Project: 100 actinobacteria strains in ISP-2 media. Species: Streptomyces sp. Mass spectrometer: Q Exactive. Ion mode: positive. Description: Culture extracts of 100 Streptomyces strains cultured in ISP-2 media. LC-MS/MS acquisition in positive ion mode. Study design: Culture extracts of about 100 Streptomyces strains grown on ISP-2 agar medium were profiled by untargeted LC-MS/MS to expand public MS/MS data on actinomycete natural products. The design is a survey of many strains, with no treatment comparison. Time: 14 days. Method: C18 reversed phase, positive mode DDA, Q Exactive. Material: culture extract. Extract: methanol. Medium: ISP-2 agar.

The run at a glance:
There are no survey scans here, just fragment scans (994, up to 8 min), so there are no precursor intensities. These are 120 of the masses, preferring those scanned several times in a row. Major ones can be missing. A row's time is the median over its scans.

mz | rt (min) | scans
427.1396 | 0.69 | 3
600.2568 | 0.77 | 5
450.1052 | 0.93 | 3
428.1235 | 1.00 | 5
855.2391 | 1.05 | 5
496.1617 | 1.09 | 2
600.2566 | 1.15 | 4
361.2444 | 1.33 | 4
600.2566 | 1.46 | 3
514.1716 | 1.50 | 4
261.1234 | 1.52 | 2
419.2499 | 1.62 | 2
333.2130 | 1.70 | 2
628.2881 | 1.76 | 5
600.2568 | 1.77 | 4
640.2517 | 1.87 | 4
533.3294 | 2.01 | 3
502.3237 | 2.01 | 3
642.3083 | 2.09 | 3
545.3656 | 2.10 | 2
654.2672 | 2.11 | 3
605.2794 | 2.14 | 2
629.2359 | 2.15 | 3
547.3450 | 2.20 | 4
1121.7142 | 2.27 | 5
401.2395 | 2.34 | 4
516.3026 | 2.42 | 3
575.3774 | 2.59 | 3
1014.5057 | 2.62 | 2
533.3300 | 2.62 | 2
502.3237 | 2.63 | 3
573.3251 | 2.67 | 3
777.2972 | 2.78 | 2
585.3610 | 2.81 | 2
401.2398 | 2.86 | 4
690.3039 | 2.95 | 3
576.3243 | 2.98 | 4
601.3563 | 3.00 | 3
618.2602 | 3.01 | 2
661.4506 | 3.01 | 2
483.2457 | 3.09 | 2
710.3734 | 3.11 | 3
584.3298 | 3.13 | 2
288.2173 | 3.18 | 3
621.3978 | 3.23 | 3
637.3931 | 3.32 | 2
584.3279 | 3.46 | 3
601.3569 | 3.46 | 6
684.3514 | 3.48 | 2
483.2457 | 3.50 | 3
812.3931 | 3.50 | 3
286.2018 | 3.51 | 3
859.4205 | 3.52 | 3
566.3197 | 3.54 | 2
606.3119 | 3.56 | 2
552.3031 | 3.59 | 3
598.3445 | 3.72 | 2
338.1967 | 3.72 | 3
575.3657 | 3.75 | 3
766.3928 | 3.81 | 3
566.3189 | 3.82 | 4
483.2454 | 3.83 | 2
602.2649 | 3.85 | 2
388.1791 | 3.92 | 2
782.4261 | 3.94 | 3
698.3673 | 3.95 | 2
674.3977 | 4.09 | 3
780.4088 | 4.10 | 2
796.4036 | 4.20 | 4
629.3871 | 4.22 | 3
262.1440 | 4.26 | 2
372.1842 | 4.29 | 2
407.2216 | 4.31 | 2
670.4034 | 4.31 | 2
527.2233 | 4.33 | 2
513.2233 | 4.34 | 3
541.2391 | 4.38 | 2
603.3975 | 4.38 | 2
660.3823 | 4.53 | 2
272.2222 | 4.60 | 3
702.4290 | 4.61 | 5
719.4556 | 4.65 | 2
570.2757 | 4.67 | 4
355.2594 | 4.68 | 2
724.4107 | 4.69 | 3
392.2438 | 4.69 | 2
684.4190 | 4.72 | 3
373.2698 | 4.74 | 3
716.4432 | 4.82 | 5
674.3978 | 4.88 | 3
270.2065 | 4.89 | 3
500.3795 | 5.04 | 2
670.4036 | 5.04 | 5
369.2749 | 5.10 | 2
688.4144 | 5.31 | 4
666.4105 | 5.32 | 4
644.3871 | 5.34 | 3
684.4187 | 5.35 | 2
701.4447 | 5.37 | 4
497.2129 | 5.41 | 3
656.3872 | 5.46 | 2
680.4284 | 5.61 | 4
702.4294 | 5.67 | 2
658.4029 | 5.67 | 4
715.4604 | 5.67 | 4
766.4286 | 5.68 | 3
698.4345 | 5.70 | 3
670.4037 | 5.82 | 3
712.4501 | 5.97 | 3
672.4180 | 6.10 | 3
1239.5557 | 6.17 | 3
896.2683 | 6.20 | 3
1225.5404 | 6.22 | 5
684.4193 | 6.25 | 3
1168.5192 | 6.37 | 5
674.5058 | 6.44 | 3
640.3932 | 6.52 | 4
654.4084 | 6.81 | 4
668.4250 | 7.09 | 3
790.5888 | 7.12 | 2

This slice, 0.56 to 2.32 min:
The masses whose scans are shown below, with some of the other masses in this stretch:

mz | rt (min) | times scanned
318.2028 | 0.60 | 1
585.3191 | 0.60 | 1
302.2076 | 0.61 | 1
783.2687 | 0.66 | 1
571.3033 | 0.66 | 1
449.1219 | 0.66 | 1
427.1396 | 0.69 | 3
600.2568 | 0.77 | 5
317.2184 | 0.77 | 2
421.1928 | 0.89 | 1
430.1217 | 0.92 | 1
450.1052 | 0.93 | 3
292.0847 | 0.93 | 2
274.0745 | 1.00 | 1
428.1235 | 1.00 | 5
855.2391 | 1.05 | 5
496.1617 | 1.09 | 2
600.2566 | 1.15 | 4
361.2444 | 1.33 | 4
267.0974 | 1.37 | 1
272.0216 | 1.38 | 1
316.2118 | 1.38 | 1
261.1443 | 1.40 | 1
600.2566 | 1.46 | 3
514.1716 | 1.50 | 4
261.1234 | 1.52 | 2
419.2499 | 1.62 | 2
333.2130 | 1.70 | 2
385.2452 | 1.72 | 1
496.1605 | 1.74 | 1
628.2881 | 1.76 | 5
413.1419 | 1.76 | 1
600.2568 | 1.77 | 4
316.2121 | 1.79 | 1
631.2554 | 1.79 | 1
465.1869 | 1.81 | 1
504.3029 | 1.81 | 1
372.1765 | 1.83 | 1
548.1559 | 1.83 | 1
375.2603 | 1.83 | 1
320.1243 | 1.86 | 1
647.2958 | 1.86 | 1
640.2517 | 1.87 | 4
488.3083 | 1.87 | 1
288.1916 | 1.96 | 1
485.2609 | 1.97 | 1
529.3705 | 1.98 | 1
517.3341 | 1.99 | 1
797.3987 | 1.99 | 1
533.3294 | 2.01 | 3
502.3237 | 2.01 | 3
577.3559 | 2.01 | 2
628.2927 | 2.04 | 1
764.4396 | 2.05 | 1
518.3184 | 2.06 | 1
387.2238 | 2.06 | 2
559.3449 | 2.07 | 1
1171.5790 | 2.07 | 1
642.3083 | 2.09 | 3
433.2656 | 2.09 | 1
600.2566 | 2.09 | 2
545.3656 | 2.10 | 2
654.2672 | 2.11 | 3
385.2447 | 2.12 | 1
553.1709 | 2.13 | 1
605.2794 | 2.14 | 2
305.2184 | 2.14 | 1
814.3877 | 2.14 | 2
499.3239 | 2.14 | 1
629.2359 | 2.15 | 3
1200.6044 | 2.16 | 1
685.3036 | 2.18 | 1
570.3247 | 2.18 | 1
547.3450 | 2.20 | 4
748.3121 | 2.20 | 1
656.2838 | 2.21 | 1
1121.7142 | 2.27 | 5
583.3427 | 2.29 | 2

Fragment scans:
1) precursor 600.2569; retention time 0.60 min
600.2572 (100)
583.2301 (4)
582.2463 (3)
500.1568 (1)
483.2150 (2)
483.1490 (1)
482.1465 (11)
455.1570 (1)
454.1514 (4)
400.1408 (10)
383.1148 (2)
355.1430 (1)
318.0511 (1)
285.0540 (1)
Best formula C28H34FN7O7 as [M+H]+; not identified further.
Peaks:
  600.2572 C28H35FN7O7+ (precursor)
  583.2301 C28H32FN6O7+ (loss of NH3)
  582.2463 C28H33FN7O6+ (loss of H2O)
  500.1568 C23H23FN5O7+
  482.1465 C23H21FN5O6+
  400.1408 C19H19FN5O4+
  383.1148 C19H16FN4O4+

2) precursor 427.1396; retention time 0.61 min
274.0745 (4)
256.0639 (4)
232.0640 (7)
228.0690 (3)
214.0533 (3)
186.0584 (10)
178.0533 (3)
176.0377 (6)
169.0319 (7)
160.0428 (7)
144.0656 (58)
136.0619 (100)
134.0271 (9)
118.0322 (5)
C16H23N6O6S+; most likely C16H22N6O6S as [M+H]+. No structure assigned. Class: 5'-deoxyribonucleosides.
Ranked candidates for C16H22N6O6S [M+H]+:
  CC(=O)NC(CCSCC1OC(n2cnc3c(N)ncnc32)C(O)C1O)C(=O)O (in silico) 21%
  not listed 79%
Peaks:
  256.0639 C11H14NO4S+
  232.0640 C9H14NO4S+
  186.0584 C8H12NO2S+
  176.0377 C6H10NO3S+
  169.0319 C8H9O2S+
  160.0428 C6H10NO2S+
  144.0656 C6H10NO3+
  136.0619 C5H6N5+
  134.0271 C4H8NO2S+
  118.0322 C4H8NOS+

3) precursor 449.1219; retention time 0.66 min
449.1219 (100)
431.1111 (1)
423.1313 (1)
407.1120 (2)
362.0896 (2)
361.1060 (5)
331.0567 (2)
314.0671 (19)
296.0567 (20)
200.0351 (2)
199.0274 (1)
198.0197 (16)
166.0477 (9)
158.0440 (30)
Appears at about the same time as scan 2, and together they fit one molecule, C16H22N6O6S, as [M+H]+ there and [M+Na]+ here. That would make the ion C16H22N6NaO6S+.
Ranked candidates for C16H22N6O6S [M+Na]+:
  CC(=O)NC(CCSCC1OC(n2cnc3c(N)ncnc32)C(O)C1O)C(=O)O (in silico) 24%
  not listed 76%
Peaks:
  449.1219 C16H22N6NaO6S+ (precursor)
  431.1111 C16H20N6NaO5S+ (loss of H2O)
  407.1120 C14H20N6NaO5S+ (loss of C2H2O)
  362.0896 C13H17N5NaO4S+ (loss of C3H5NO2)
  361.1060 C13H18N6NaO3S+ (loss of C3H4O3)
  314.0671 C11H17NNaO6S+
  296.0567 C11H15NNaO5S+
  198.0197 C6H9NNaO3S+
  166.0477 C6H9NNaO3+

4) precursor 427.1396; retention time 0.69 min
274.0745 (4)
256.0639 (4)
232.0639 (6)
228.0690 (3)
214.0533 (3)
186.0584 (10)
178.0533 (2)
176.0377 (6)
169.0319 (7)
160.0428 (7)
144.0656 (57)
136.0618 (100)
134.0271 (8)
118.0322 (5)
C16H23N6O6S+; most likely C16H22N6O6S as [M+H]+. No structure assigned. Class: 5'-deoxyribonucleosides.
Ranked candidates for C16H22N6O6S [M+H]+:
  CC(=O)NC(CCSCC1OC(n2cnc3c(N)ncnc32)C(O)C1O)C(=O)O (in silico) 21%
  not listed 79%
Peaks:
  256.0639 C11H14NO4S+
  232.0639 C9H14NO4S+
  186.0584 C8H12NO2S+
  176.0377 C6H10NO3S+
  169.0319 C8H9O2S+
  160.0428 C6H10NO2S+
  144.0656 C6H10NO3+
  136.0618 C5H6N5+
  134.0271 C4H8NO2S+
  118.0322 C4H8NOS+

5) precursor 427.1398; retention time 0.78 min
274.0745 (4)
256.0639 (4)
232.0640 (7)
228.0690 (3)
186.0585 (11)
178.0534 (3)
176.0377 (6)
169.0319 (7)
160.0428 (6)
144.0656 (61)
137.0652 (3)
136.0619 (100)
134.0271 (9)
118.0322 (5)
C16H23N6O6S+; most likely C16H22N6O6S as [M+H]+. No structure assigned. Class: 5'-deoxyribonucleosides.
Ranked candidates for C16H22N6O6S [M+H]+:
  CC(=O)NC(CCSCC1OC(n2cnc3c(N)ncnc32)C(O)C1O)C(=O)O (in silico) 21%
  not listed 79%
Peaks:
  274.0745 C11H16NO5S+
  256.0639 C11H14NO4S+
  232.0640 C9H14NO4S+
  186.0585 C8H12NO2S+
  176.0377 C6H10NO3S+
  169.0319 C8H9O2S+
  160.0428 C6H10NO2S+
  144.0656 C6H10NO3+
  136.0619 C5H6N5+
  134.0271 C4H8NO2S+
  118.0322 C4H8NOS+

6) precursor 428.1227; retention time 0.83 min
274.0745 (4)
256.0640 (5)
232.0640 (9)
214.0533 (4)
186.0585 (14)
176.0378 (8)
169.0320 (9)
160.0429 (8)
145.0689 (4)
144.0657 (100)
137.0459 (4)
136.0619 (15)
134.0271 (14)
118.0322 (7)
C16H22N5O7S+; most likely C16H21N5O7S as [M+H]+. No structure assigned. Class: 5'-deoxyribonucleosides.
Ranked candidates for C16H21N5O7S [M+H]+:
  CC(=O)NC(CCSCC1OC(n2cnc3c(O)ncnc32)C(O)C1O)C(=O)O (in silico) 22%
  not listed 78%
Peaks:
  256.0640 C11H14NO4S+
  232.0640 C9H14NO4S+
  186.0585 C8H12NO2S+
  176.0378 C6H10NO3S+
  169.0320 C8H9O2S+
  160.0429 C6H10NO2S+
  144.0657 C6H10NO3+
  137.0459 C5H5N4O+
  136.0619 C5H6N5+
  134.0271 C4H8NO2S+
  118.0322 C4H8NOS+

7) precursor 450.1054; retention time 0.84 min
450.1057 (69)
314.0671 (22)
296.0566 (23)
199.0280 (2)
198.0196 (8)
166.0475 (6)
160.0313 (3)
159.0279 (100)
Comes out with scan 6, and the two masses fit one molecule, C16H21N5O7S, as [M+H]+ there and [M+Na]+ here. The ion is then C16H21N5NaO7S+.
Ranked candidates for C16H21N5O7S [M+Na]+:
  CC(=O)NC(CCSCC1OC(n2cnc3c(O)ncnc32)C(O)C1O)C(=O)O (in silico) 10%
  not listed 90%
Peaks:
  450.1057 C16H21N5NaO7S+ (precursor)
  314.0671 C11H17NNaO6S+
  296.0566 C11H15NNaO5S+
  166.0475 C6H9NNaO3+

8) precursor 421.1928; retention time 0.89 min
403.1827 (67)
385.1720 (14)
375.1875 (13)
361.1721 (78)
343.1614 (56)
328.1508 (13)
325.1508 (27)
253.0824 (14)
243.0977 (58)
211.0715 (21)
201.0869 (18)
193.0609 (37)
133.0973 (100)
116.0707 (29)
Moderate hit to Schizokinen, CC(=O)N(O)CCCNC(=O)CC(O)(CC(=O)NCCCN(O)C(C)=O)C(=O)O; C16H28N4O9 as [M+H]+. The formula is firmer than the structure. (Lipids and lipid-like molecules / Fatty Acyls).
Peaks:
  403.1827 C16H27N4O8+ (loss of H2O)
  361.1721 C14H25N4O7+ (loss of C2H4O2)
  343.1614 C14H23N4O6+ (loss of C2H6O3)
  328.1508 C14H22N3O6+ (loss of C2H7NO3)
  325.1508 C14H21N4O5+
  243.0977 C10H15N2O5+
  211.0715 C9H11N2O4+
  201.0869 C8H13N2O4+
  193.0609 C9H9N2O3+
  133.0973 C5H13N2O2+
  116.0707 C5H10NO2+

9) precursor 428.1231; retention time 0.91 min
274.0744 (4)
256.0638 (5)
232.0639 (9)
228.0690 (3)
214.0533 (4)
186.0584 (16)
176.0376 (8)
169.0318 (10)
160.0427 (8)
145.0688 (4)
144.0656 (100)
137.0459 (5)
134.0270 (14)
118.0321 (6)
C16H22N5O7S+; most likely C16H21N5O7S as [M+H]+. No structure assigned. Class: 5'-deoxyribonucleosides.
Ranked candidates for C16H21N5O7S [M+H]+:
  CC(=O)NC(CCSCC1OC(n2cnc3c(O)ncnc32)C(O)C1O)C(=O)O (in silico) 22%
  not listed 78%
Peaks:
  256.0638 C11H14NO4S+
  232.0639 C9H14NO4S+
  186.0584 C8H12NO2S+
  176.0376 C6H10NO3S+
  169.0318 C8H9O2S+
  160.0427 C6H10NO2S+
  144.0656 C6H10NO3+
  137.0459 C5H5N4O+
  134.0270 C4H8NO2S+
  118.0321 C4H8NOS+

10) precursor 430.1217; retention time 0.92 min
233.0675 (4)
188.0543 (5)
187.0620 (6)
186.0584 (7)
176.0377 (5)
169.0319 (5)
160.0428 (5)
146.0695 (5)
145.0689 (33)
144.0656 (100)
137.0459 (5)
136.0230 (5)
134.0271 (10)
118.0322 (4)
Small ions: 144.0656 C6H10NO3+, 137.0459 C5H5N4O+.

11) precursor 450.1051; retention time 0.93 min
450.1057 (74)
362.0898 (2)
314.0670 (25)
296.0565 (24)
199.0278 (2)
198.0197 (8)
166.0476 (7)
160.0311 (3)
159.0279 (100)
Elutes with scan 6, and the two masses fit one molecule, C16H21N5O7S, as [M+H]+ there and [M+Na]+ here. The ion is then C16H21N5NaO7S+.
Ranked candidates for C16H21N5O7S [M+Na]+:
  CC(=O)NC(CCSCC1OC(n2cnc3c(O)ncnc32)C(O)C1O)C(=O)O (in silico) 10%
  not listed 90%
Peaks:
  450.1057 C16H21N5NaO7S+ (precursor)
  314.0670 C11H17NNaO6S+
  296.0565 C11H15NNaO5S+
  166.0476 C6H9NNaO3+

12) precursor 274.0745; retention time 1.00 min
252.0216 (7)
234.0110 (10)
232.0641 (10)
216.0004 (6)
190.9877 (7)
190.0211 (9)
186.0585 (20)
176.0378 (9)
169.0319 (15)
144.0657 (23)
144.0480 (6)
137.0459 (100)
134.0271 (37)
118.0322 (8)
Tentative composition C11H16NO5S+. Another ion of the same compound would help confirm this.

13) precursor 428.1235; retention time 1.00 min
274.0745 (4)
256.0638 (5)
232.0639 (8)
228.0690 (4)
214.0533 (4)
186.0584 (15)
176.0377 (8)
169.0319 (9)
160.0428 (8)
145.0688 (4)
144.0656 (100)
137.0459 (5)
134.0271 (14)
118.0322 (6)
C16H22N5O7S+; most likely C16H21N5O7S as [M+H]+. No structure assigned.
Ranked candidates for C16H21N5O7S [M+H]+:
  CC(=O)NC(CCSCC1OC(n2cnc3c(O)ncnc32)C(O)C1O)C(=O)O (in silico) 22%
  not listed 78%
Peaks:
  256.0638 C11H14NO4S+
  232.0639 C9H14NO4S+
  186.0584 C8H12NO2S+
  176.0377 C6H10NO3S+
  169.0319 C8H9O2S+
  160.0428 C6H10NO2S+
  144.0656 C6H10NO3+
  137.0459 C5H5N4O+
  134.0271 C4H8NO2S+
  118.0322 C4H8NOS+

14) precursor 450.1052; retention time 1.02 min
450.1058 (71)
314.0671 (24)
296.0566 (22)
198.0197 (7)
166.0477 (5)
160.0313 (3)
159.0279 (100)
Elutes with scan 6, and together they fit one molecule, C16H21N5O7S, as [M+H]+ there and [M+Na]+ here. That would make the ion C16H21N5NaO7S+.
Ranked candidates for C16H21N5O7S [M+Na]+:
  CC(=O)NC(CCSCC1OC(n2cnc3c(O)ncnc32)C(O)C1O)C(=O)O (in silico) 10%
  not listed 90%
Peaks:
  450.1058 C16H21N5NaO7S+ (precursor)
  314.0671 C11H17NNaO6S+
  296.0566 C11H15NNaO5S+
  166.0477 C6H9NNaO3+

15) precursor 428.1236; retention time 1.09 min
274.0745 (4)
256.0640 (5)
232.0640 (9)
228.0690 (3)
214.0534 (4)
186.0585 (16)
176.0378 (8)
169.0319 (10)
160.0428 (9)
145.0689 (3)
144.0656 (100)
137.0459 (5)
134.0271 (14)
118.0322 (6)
C16H22N5O7S+; most likely C16H21N5O7S as [M+H]+. No structure assigned.
Ranked candidates for C16H21N5O7S [M+H]+:
  CC(=O)NC(CCSCC1OC(n2cnc3c(O)ncnc32)C(O)C1O)C(=O)O (in silico) 22%
  not listed 78%
Peaks:
  274.0745 C11H16NO5S+
  256.0640 C11H14NO4S+
  232.0640 C9H14NO4S+
  186.0585 C8H12NO2S+
  176.0378 C6H10NO3S+
  169.0319 C8H9O2S+
  160.0428 C6H10NO2S+
  144.0656 C6H10NO3+
  137.0459 C5H5N4O+
  134.0271 C4H8NO2S+
  118.0322 C4H8NOS+

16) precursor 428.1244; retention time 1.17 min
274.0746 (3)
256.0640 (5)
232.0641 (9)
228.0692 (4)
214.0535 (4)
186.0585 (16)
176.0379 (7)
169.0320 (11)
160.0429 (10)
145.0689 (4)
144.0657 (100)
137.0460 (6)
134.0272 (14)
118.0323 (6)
C16H22N5O7S+; most likely C16H21N5O7S as [M+H]+. No structure assigned.
Ranked candidates for C16H21N5O7S [M+H]+:
  CC(=O)NC(CCSCC1OC(n2cnc3c(O)ncnc32)C(O)C1O)C(=O)O (in silico) 22%
  not listed 78%
Peaks:
  256.0640 C11H14NO4S+
  232.0641 C9H14NO4S+
  214.0535 C9H12NO3S+
  186.0585 C8H12NO2S+
  176.0379 C6H10NO3S+
  169.0320 C8H9O2S+
  160.0429 C6H10NO2S+
  144.0657 C6H10NO3+
  137.0460 C5H5N4O+
  134.0272 C4H8NO2S+
  118.0323 C4H8NOS+

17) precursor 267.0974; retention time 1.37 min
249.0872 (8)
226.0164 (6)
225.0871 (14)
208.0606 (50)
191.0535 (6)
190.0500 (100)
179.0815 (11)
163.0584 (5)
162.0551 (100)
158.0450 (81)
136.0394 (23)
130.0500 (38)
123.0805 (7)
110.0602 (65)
[M+H]+ of C12H14N2O5; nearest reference CC(=O)NC(CC(=O)c1cccc(O)c1N)C(=O)O, or a close isomer.
Peaks:
  249.0872 C12H13N2O4+ (loss of H2O)
  225.0871 C10H13N2O4+ (loss of C2H2O)
  208.0606 C10H10NO4+ (loss of C2H5NO)
  190.0500 C10H8NO3+ (loss of C2H7NO2)
  179.0815 C9H11N2O2+ (loss of C3H4O3)
  162.0551 C9H8NO2+
  158.0450 C6H8NO4+
  136.0394 C7H6NO2+
  130.0500 C5H8NO3+
  110.0602 C6H8NO+

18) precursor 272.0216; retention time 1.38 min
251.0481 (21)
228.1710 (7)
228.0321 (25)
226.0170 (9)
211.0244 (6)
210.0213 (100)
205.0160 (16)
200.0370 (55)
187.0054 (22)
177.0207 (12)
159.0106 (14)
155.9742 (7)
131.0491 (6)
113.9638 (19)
Probably not a sample metabolite as such: iron adduct ion, FeC9H14NO5+.

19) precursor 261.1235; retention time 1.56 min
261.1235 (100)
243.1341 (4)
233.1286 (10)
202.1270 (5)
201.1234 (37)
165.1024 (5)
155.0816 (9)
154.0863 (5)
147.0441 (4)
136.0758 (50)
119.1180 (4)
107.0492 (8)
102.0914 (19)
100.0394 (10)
cyclo(tyrosyl-prolyl), O=C1NC(Cc2ccc(O)cc2)C(=O)N2CCCC12 or a close isomer (C14H16N2O3, [M+H]+). Class: Carboxylic acids and derivatives.
Ranked candidates for C14H16N2O3 [M+H]+:
  cyclo(tyrosyl-prolyl), O=C1NC(Cc2ccc(O)cc2)C(=O)N2CCCC12 50%
  not listed 50%
Peaks:
  261.1235 C14H17N2O3+ (precursor)
  233.1286 C13H17N2O2+ (loss of CO)
  165.1024 C9H13N2O+ (loss of C5H4O2)
  155.0816 C7H11N2O2+
  154.0863 C8H12NO2+
  147.0441 C9H7O2+
  136.0758 C8H10NO+
  107.0492 C7H7O+
  102.0914 C5H12NO+
  100.0394 C4H6NO2+

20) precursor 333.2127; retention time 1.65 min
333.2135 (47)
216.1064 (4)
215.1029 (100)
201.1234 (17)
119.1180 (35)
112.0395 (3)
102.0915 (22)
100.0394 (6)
C14H29N4O5+; most likely C14H28N4O5 as [M+H]+. No structure assigned.
Ranked candidates for C14H28N4O5 [M+H]+:
  NCCCCCN(O)C(=O)CCC(=O)NCCCCC[N+](=O)[O-] (in silico) 18%
  not listed 82%
Peaks:
  333.2135 C14H29N4O5+ (precursor)
  215.1029 C9H15N2O4+
  119.1180 C5H15N2O+
  102.0915 C5H12NO+
  100.0394 C4H6NO2+

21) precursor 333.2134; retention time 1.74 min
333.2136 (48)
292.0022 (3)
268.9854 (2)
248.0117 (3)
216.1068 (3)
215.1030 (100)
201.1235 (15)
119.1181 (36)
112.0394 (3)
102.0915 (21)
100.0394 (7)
C14H29N4O5+; most likely C14H28N4O5 as [M+H]+. No structure assigned.
Ranked candidates for C14H28N4O5 [M+H]+:
  NCCCCCN(O)C(=O)CCC(=O)NCCCCC[N+](=O)[O-] (in silico) 18%
  not listed 82%
Peaks:
  333.2136 C14H29N4O5+ (precursor)
  215.1030 C9H15N2O4+
  119.1181 C5H15N2O+
  102.0915 C5H12NO+
  100.0394 C4H6NO2+

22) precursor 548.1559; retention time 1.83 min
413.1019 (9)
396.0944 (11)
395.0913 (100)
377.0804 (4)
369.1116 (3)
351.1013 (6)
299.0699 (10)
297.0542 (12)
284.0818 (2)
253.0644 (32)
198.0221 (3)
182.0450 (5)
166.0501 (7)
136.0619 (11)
Small ions: 136.0619 C5H6N5+. Tentative formulas, best first: C22H26N7O8S+, score 0.18.

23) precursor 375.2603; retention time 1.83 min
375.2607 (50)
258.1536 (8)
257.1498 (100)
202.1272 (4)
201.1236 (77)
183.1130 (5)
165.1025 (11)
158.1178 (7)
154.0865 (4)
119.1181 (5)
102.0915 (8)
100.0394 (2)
C17H35N4O5+; most likely C17H34N4O5 as [M+H]+. No structure assigned.
Ranked candidates for C17H34N4O5 [M+H]+:
  CCC(=O)N(O)CCCCCNC(=O)CCC(=O)N(O)CCCCCN (in silico) 19%
  not listed 81%
Peaks:
  375.2607 C17H35N4O5+ (precursor)
  257.1498 C12H21N2O4+
  183.1130 C9H15N2O2+
  165.1025 C9H13N2O+
  158.1178 C8H16NO2+
  154.0865 C8H12NO2+
  119.1181 C5H15N2O+
  102.0915 C5H12NO+

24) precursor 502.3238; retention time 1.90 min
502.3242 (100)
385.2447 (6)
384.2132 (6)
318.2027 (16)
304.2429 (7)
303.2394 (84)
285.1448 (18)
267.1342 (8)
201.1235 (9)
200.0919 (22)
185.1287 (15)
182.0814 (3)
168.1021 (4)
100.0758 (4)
C23H44N5O7+; most likely C23H43N5O7 as [M+H]+. No structure assigned.
Peaks:
  502.3242 C23H44N5O7+ (precursor)
  385.2447 C18H33N4O5+
  384.2132 C18H30N3O6+
  318.2027 C14H28N3O5+
  303.2394 C14H31N4O3+
  285.1448 C13H21N2O5+
  267.1342 C13H19N2O4+
  200.0919 C9H14NO4+
  185.1287 C9H17N2O2+
  168.1021 C9H14NO2+
  100.0758 C5H10NO+

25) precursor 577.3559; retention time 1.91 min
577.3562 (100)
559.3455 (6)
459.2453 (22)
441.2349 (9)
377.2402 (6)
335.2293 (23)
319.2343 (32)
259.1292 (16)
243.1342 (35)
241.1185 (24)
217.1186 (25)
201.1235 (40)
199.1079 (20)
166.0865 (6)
C25H49N6O9+; most likely C25H48N6O9 as [M+H]+. No structure assigned. Class: Fatty Acyls.
Peaks:
  577.3562 C25H49N6O9+ (precursor)
  559.3455 C25H47N6O8+ (loss of H2O)
  459.2453 C20H35N4O8+
  441.2349 C22H35NO8+•
  377.2402 C16H33N4O6+
  335.2293 C14H31N4O5+
  319.2343 C14H31N4O4+
  259.1292 C11H19N2O5+
  243.1342 C11H19N2O4+
  241.1185 C11H17N2O4+
  217.1186 C9H17N2O4+
  199.1079 C9H15N2O3+
  166.0865 C9H12NO2+

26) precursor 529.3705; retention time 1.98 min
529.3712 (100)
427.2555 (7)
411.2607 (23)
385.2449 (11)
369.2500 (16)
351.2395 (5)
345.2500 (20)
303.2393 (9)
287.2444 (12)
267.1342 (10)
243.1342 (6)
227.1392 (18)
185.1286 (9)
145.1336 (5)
C25H49N6O6+; most likely C25H48N6O6 as [M+H]+. No structure assigned.
Ranked candidates for C25H48N6O6 [M+H]+:
  CC(=O)NCCCCCNC(=O)CCC(=O)NCCCCCNC(=O)CCC(=O)N(O)CCCCCN (in silico) 5%
  CC(=O)NCCCCCNC(=O)CCC(=O)N(O)CCCCCNC(=O)CCC(=O)NCCCCCN (in silico) 4%
  CC(=O)NCCCCCNC(=O)CCC(=O)NCCCCCNC(=O)CCC(=O)NCCCCCNO 3%
  not listed 88%
Peaks:
  529.3712 C25H49N6O6+ (precursor)
  427.2555 C20H35N4O6+
  411.2607 C20H35N4O5+
  385.2449 C18H33N4O5+
  369.2500 C18H33N4O4+
  351.2395 C18H31N4O3+
  345.2500 C16H33N4O4+
  303.2393 C14H31N4O3+
  287.2444 C14H31N4O2+
  267.1342 C13H19N2O4+
  243.1342 C11H19N2O4+
  227.1392 C11H19N2O3+
  185.1286 C9H17N2O2+
  145.1336 C7H17N2O+

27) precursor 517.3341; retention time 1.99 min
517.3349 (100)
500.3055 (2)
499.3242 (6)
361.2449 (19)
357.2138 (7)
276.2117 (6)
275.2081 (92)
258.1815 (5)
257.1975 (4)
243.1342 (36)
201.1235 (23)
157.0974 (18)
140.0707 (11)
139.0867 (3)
C23H45N6O7+; most likely C23H44N6O7 as [M+H]+. No structure assigned.
Peaks:
  517.3349 C23H45N6O7+ (precursor)
  499.3242 C23H43N6O6+ (loss of H2O)
  361.2449 C16H33N4O5+
  357.2138 C16H29N4O5+
  275.2081 C12H27N4O3+
  258.1815 C12H24N3O3+
  257.1975 C12H25N4O2+
  243.1342 C11H19N2O4+
  157.0974 C7H13N2O2+
  140.0707 C7H10NO2+

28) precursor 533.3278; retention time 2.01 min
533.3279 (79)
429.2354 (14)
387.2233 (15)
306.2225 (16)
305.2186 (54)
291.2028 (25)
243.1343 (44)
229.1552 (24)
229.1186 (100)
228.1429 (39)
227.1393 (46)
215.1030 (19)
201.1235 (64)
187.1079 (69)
C23H45N6O8+; most likely C23H44N6O8 as [M+H]+. No structure assigned. Class: Fatty Acyls.
Peaks:
  533.3279 C23H45N6O8+ (precursor)
  429.2354 C19H33N4O7+
  387.2233 C17H31N4O6+
  305.2186 C13H29N4O4+
  291.2028 C12H27N4O4+
  243.1343 C11H19N2O4+
  229.1552 C11H21N2O3+
  229.1186 C10H17N2O4+
  227.1393 C11H19N2O3+
  215.1030 C9H15N2O4+
  187.1079 C8H15N2O3+

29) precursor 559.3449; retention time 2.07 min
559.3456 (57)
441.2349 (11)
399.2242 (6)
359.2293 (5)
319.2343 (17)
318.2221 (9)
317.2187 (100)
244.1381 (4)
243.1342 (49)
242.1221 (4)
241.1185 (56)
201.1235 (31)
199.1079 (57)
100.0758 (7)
Appears at about the same time as scan 25, and together they fit one molecule, C25H48N6O9, as [M+H]+ there and [M+H-H2O]+ here. Without that clue: C25H46N6O8, [M+H]+: CC(=O)N(O)CCCCCNC(=O)CCC(=O)N(O)CCCCCNC(=O)CCC(=O)NCCCCNC=O or an isomer (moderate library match).
Peaks:
  559.3456 C25H47N6O8+ (precursor)
  441.2349 C20H33N4O7+
  399.2242 C18H31N4O6+
  359.2293 C16H31N4O5+
  319.2343 C14H31N4O4+
  317.2187 C14H29N4O4+
  243.1342 C11H19N2O4+
  241.1185 C11H17N2O4+

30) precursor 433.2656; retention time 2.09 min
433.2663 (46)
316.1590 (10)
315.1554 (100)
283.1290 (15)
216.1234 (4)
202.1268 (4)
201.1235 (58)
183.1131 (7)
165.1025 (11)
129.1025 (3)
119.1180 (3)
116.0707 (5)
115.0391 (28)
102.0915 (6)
C19H37N4O7+; most likely C19H36N4O7 as [M+H]+. No structure assigned. Class: Fatty Acyls.
Peaks:
  433.2663 C19H37N4O7+ (precursor)
  315.1554 C14H23N2O6+
  216.1234 C10H18NO4+
  183.1131 C9H15N2O2+
  165.1025 C9H13N2O+
  116.0707 C5H10NO2+
  115.0391 C5H7O3+
  102.0915 C5H12NO+

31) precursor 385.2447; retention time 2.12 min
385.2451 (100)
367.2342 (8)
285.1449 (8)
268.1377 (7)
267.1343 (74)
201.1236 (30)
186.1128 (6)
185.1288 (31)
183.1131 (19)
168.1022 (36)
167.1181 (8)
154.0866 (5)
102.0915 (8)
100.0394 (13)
Composition C18H33N4O5+; not identified further.
Peaks:
  385.2451 C18H33N4O5+ (precursor)
  367.2342 C18H31N4O4+ (loss of H2O)
  285.1449 C13H21N2O5+
  267.1343 C13H19N2O4+
  186.1128 C9H16NO3+
  185.1288 C9H17N2O2+
  183.1131 C9H15N2O2+
  168.1022 C9H14NO2+
  167.1181 C9H15N2O+
  154.0866 C8H12NO2+
  102.0915 C5H12NO+
  100.0394 C4H6NO2+

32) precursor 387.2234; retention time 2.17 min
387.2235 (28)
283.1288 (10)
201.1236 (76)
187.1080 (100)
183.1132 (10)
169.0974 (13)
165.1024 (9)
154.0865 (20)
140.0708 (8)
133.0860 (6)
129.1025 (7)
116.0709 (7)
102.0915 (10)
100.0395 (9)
Composition C17H31N4O6+; not identified further. Class: Macrolactams. May be an in-source fragment.
Peaks:
  387.2235 C17H31N4O6+ (precursor)
  283.1288 C13H19N2O5+
  187.1080 C8H15N2O3+
  183.1132 C9H15N2O2+
  169.0974 C8H13N2O2+
  165.1024 C9H13N2O+
  154.0865 C8H12NO2+
  140.0708 C7H10NO2+
  133.0860 C6H13O3+
  129.1025 C6H13N2O+
  116.0709 C5H10NO2+
  102.0915 C5H12NO+
  100.0395 C4H6NO2+

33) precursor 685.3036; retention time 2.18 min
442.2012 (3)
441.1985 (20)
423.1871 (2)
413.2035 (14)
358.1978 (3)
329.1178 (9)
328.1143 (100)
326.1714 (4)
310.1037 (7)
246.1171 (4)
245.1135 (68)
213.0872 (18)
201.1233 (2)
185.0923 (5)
Not annotated.

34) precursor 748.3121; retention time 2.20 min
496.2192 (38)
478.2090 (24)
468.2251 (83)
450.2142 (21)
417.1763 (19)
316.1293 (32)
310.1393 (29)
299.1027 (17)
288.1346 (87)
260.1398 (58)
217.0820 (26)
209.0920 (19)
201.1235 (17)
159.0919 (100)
Tentative composition C37H46N7O8S+.
Ranked candidates for C37H45N7O8S [M+H]+:
  CSCCC(NC(=O)C(Cc1c[nH]c2ccccc12)NC(=O)C(Cc1c[nH]c2ccccc12)NC(=O)CCC(N)C(=O)O)C(=O)N1CCCC1C(=O)O (in silico) 5%
  CSCCC(NC(=O)C(Cc1c[nH]c2ccccc12)NC(=O)C(N)CCC(=O)O)C(=O)NC(Cc1c[nH]c2ccccc12)C(=O)N1CCCC1C(=O)O (in silico) 5%
  not listed 90%
Peaks:
  310.1393 C14H20N3O5+
  260.1398 C14H18N3O2+
  217.0820 C8H13N2O5+
  209.0920 C10H13N2O3+
  159.0919 C10H11N2+

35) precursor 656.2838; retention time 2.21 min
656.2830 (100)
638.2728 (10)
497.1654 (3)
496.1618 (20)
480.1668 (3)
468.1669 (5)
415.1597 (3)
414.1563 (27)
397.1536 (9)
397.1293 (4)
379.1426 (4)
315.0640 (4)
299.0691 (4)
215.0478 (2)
C31H39FN7O8+ fits the precursor's mass; [M+H]+ of C31H38FN7O8. Structure not assigned.
Peaks:
  656.2830 C31H39FN7O8+ (precursor)
  638.2728 C31H37FN7O7+ (loss of H2O)
  496.1618 C24H23FN5O6+
  315.0640 C13H8FN6O3+
  299.0691 C13H8FN6O2+
  215.0478 C9H4FN6+

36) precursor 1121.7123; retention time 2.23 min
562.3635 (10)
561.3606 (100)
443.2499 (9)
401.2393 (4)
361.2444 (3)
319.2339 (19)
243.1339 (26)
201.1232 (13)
Composition C50H97N12O16+; not identified further. Much of the strong signal is not assigned to this ion.

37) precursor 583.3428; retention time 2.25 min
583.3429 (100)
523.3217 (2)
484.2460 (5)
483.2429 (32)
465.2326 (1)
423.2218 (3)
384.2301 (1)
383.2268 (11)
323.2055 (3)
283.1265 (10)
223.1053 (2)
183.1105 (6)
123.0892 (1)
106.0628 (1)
deferoxamine, CC(=O)N(O)CCCCCNC(=O)CCC(=O)N(O)CCCCCNC(=O)CCC(=O)N(O)CCCCCN or a close isomer (C25H48N6O8, [M+Na]+). Class: Fatty Acyls.
Ranked candidates for C25H48N6O8 [M+Na]+:
  deferoxamine, CC(=O)N(O)CCCCCNC(=O)CCC(=O)N(O)CCCCCNC(=O)CCC(=O)N(O)CCCCCN 36%
  CCCC(CNC(=O)CCC(=O)N(O)CCCCCN)N(O)C(=O)CCC(=O)NCCCCCN(O)C(C)=O 10%
  CCC(=O)N(C(=O)N(O)CCCCCN)C(CC)CCN(O)C(=O)CCC(=O)NCCCCCN(O)C(C)=O 9%
  CC(=O)ONCCCCCNC(=O)CCC(=O)N(O)CCCCCNC(=O)CCC(=O)N(O)CCCCCN 8%
  not listed 37%
Peaks:
  583.3429 C25H48N6NaO8+ (precursor)
  523.3217 C23H44N6NaO6+ (loss of C2H4O2)
  483.2429 C20H36N4NaO8+
  423.2218 C18H32N4NaO6+
  383.2268 C16H32N4NaO5+
  283.1265 C11H20N2NaO5+
  223.1053 C9H16N2NaO3+
  183.1105 C7H16N2NaO2+

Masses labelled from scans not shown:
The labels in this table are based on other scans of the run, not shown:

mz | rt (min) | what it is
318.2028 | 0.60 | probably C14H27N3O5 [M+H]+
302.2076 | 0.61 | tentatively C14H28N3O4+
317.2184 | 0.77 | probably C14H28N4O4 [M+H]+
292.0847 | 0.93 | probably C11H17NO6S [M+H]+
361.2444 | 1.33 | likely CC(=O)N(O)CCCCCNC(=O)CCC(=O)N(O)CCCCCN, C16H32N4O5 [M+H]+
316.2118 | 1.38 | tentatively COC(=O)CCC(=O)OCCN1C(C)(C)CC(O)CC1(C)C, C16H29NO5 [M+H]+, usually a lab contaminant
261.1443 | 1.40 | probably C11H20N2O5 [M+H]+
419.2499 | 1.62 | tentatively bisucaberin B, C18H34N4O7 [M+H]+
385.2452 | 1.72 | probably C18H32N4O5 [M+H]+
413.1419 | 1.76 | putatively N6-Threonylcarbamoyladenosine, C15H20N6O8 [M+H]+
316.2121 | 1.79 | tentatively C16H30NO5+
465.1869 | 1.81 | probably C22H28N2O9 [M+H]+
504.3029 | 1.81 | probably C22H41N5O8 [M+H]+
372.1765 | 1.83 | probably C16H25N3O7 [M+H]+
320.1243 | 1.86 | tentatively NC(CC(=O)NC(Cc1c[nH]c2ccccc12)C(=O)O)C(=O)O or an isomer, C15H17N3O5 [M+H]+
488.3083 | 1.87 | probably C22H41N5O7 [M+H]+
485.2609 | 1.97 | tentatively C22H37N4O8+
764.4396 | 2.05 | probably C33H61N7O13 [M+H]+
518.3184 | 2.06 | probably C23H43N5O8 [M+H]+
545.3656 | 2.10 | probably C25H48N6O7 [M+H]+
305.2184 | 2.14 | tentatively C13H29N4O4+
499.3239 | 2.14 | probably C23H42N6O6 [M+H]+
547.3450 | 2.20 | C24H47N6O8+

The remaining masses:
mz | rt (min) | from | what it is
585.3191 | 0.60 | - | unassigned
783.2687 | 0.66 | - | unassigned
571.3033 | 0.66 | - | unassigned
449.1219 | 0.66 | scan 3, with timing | probably [M+Na]+ of the molecule that gives 427.1396 (C16H22N6O6S)
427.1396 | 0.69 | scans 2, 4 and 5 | probably C16H22N6O6S [M+H]+
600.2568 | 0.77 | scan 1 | probably C28H34FN7O7 [M+H]+
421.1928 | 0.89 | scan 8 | tentatively Schizokinen or an isomer, C16H28N4O9 [M+H]+
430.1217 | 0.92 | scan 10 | unassigned
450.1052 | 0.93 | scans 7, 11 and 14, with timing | probably [M+Na]+ of the molecule that gives 428.1235 (C16H21N5O7S)
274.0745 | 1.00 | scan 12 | tentatively C11H16NO5S+
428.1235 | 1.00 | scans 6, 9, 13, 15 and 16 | probably C16H21N5O7S [M+H]+
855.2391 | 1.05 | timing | probably [2M+H]+ of the molecule that gives 428.1235 (C16H21N5O7S)
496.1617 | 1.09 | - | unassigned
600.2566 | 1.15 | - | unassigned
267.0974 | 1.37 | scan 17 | tentatively CC(=O)NC(CC(=O)c1cccc(O)c1N)C(=O)O or an isomer, C12H14N2O5 [M+H]+
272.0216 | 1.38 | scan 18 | probably an iron adduct ion
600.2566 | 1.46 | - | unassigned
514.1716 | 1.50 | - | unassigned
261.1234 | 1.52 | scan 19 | cyclo(tyrosyl-prolyl) or an isomer, C14H16N2O3 [M+H]+
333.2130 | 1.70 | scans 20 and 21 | probably C14H28N4O5 [M+H]+
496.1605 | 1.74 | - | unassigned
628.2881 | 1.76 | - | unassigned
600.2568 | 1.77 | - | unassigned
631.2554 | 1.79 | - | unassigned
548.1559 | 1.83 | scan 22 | unassigned
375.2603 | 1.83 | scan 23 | probably C17H34N4O5 [M+H]+
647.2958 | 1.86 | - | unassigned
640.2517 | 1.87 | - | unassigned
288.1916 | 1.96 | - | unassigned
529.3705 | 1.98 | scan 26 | probably C25H48N6O6 [M+H]+
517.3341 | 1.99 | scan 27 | probably C23H44N6O7 [M+H]+
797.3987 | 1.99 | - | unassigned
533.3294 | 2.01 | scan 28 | probably C23H44N6O8 [M+H]+
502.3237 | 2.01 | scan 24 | probably C23H43N5O7 [M+H]+
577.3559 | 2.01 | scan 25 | probably C25H48N6O9 [M+H]+
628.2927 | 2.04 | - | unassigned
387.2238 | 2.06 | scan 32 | C17H31N4O6+
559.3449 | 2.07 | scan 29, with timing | tentatively CC(=O)N(O)CCCCCNC(=O)CCC(=O)N(O)CCCCCNC(=O)CCC(=O)NCCCCNC=O or an isomer, C25H46N6O8 [M+H]+, though it may just be [M+H-H2O]+ of the molecule that gives 577.3559 (C25H48N6O9)
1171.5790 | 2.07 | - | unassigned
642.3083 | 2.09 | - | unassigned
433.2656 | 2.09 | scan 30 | probably C19H36N4O7 [M+H]+
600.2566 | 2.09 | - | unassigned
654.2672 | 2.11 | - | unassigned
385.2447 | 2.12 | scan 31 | C18H33N4O5+
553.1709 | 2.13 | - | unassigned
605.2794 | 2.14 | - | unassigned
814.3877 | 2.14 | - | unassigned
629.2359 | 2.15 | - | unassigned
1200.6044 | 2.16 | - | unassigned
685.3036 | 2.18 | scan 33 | unassigned
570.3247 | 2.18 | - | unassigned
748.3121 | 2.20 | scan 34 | tentatively C37H46N7O8S+
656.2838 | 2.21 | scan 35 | probably C31H38FN7O8 [M+H]+
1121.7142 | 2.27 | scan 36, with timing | probably [2M+H]+ of the molecule that gives 583.3427 (deferoxamine or an isomer)
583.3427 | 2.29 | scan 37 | deferoxamine or an isomer, C25H48N6O8 [M+Na]+

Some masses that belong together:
- At 0.69 min, 2 masses probably come from one molecule, C16H22N6O6S: 427.1396 [M+H]+ and 449.1219 [M+Na]+.
- At 1.00 min, 3 masses probably come from one molecule, C16H21N5O7S: 428.1235 [M+H]+, 450.1052 [M+Na]+ and 855.2391 [2M+H]+.
- At 2.29 min, 2 masses probably come from one molecule, deferoxamine or an isomer (C25H48N6O8): 583.3427 [M+Na]+ and 1121.7142 [2M+H]+.